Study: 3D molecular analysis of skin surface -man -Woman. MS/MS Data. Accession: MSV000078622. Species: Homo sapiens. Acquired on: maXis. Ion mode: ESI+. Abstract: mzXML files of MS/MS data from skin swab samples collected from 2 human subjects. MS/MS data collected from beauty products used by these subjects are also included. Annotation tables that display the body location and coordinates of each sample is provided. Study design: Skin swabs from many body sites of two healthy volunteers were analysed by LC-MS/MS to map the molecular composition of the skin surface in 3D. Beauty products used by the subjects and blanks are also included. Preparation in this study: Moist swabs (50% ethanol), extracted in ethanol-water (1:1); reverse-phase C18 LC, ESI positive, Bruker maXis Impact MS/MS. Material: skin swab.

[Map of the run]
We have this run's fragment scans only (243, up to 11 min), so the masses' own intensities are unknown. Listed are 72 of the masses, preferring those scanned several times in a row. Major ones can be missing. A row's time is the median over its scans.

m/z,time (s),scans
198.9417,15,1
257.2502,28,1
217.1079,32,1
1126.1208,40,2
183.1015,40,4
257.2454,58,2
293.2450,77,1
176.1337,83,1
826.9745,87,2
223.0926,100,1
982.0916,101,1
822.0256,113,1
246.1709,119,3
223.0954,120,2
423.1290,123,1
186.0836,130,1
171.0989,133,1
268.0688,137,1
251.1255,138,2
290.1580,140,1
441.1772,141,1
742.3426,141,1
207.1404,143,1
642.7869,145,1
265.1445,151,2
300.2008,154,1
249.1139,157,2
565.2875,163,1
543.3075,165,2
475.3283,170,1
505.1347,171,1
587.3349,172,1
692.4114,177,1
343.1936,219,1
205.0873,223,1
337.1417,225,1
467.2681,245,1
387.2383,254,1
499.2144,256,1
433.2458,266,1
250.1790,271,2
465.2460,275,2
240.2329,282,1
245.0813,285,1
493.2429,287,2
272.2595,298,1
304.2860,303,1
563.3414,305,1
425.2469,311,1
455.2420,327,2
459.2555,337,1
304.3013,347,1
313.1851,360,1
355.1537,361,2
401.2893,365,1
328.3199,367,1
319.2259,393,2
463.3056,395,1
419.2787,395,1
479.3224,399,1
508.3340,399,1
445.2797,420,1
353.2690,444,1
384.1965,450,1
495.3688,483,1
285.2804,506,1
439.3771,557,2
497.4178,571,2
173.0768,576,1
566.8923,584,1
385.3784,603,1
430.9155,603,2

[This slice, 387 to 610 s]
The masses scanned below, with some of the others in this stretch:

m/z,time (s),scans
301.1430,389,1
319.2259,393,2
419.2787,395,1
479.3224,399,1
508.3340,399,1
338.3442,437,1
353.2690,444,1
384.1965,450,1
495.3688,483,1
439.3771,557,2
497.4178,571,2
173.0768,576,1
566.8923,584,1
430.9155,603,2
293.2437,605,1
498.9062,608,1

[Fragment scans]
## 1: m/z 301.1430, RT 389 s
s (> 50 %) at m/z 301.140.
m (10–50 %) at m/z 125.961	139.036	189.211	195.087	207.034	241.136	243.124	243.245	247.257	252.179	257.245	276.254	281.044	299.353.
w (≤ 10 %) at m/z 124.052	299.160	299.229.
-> Best ion formula, uncertain: C16H22NaO4+. This ion alone may not settle the call. Much of the strong signal is not assigned to this ion.

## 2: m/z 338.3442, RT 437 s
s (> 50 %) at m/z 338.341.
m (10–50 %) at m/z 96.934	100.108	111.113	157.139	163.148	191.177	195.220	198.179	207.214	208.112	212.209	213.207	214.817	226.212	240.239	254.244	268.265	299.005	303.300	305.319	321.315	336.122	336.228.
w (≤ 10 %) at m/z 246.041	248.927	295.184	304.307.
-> Best ion formula, uncertain: C22H44NO+. This scan alone may not settle the call. Much of the strong signal is not assigned to this ion.

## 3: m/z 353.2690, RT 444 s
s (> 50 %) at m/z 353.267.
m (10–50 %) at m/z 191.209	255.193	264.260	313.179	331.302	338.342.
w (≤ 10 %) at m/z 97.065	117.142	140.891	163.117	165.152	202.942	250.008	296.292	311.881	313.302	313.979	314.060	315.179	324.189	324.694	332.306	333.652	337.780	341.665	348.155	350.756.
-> Best ion formula, uncertain: C19H38NaO4+. This ion alone may not settle the call.

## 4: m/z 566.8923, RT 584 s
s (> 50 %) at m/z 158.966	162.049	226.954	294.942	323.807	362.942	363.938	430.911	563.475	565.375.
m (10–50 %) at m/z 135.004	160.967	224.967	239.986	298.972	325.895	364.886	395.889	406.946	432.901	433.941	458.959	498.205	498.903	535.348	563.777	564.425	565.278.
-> Likely salt cluster ion. (p = 0.65)

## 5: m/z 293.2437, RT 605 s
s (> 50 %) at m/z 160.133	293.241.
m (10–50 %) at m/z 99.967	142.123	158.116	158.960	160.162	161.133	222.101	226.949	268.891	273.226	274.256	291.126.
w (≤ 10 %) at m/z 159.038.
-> [M+H]+ of C14H32N2O4: Edetol, CC(O)CN(CCN(CC(C)O)CC(C)O)CC(C)O, or an isomer much like it. Much of the strong signal is not assigned to this ion.

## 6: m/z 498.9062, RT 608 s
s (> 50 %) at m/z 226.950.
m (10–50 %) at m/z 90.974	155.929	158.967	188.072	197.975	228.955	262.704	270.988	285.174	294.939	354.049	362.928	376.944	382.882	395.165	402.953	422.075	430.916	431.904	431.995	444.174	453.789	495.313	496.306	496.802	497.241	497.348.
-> Likely inorganic or metal-containing ion. (p = 0.65)

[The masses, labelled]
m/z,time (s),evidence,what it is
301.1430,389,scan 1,tentatively C16H22NaO4+ (the spectrum may be mixed)
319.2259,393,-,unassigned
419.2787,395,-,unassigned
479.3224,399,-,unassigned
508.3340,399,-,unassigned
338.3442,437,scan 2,tentatively C22H44NO+ (the spectrum may be mixed)
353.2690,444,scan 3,tentatively C19H38NaO4+
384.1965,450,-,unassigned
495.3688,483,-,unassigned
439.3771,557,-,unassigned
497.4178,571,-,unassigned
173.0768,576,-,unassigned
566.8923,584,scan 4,probably a salt cluster ion
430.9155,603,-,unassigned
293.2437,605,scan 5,"likely Edetol or an isomer, C14H32N2O4 [M+H]+ (the spectrum may be mixed), usually a lab contaminant"
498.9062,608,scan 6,probably an inorganic or metal-containing ion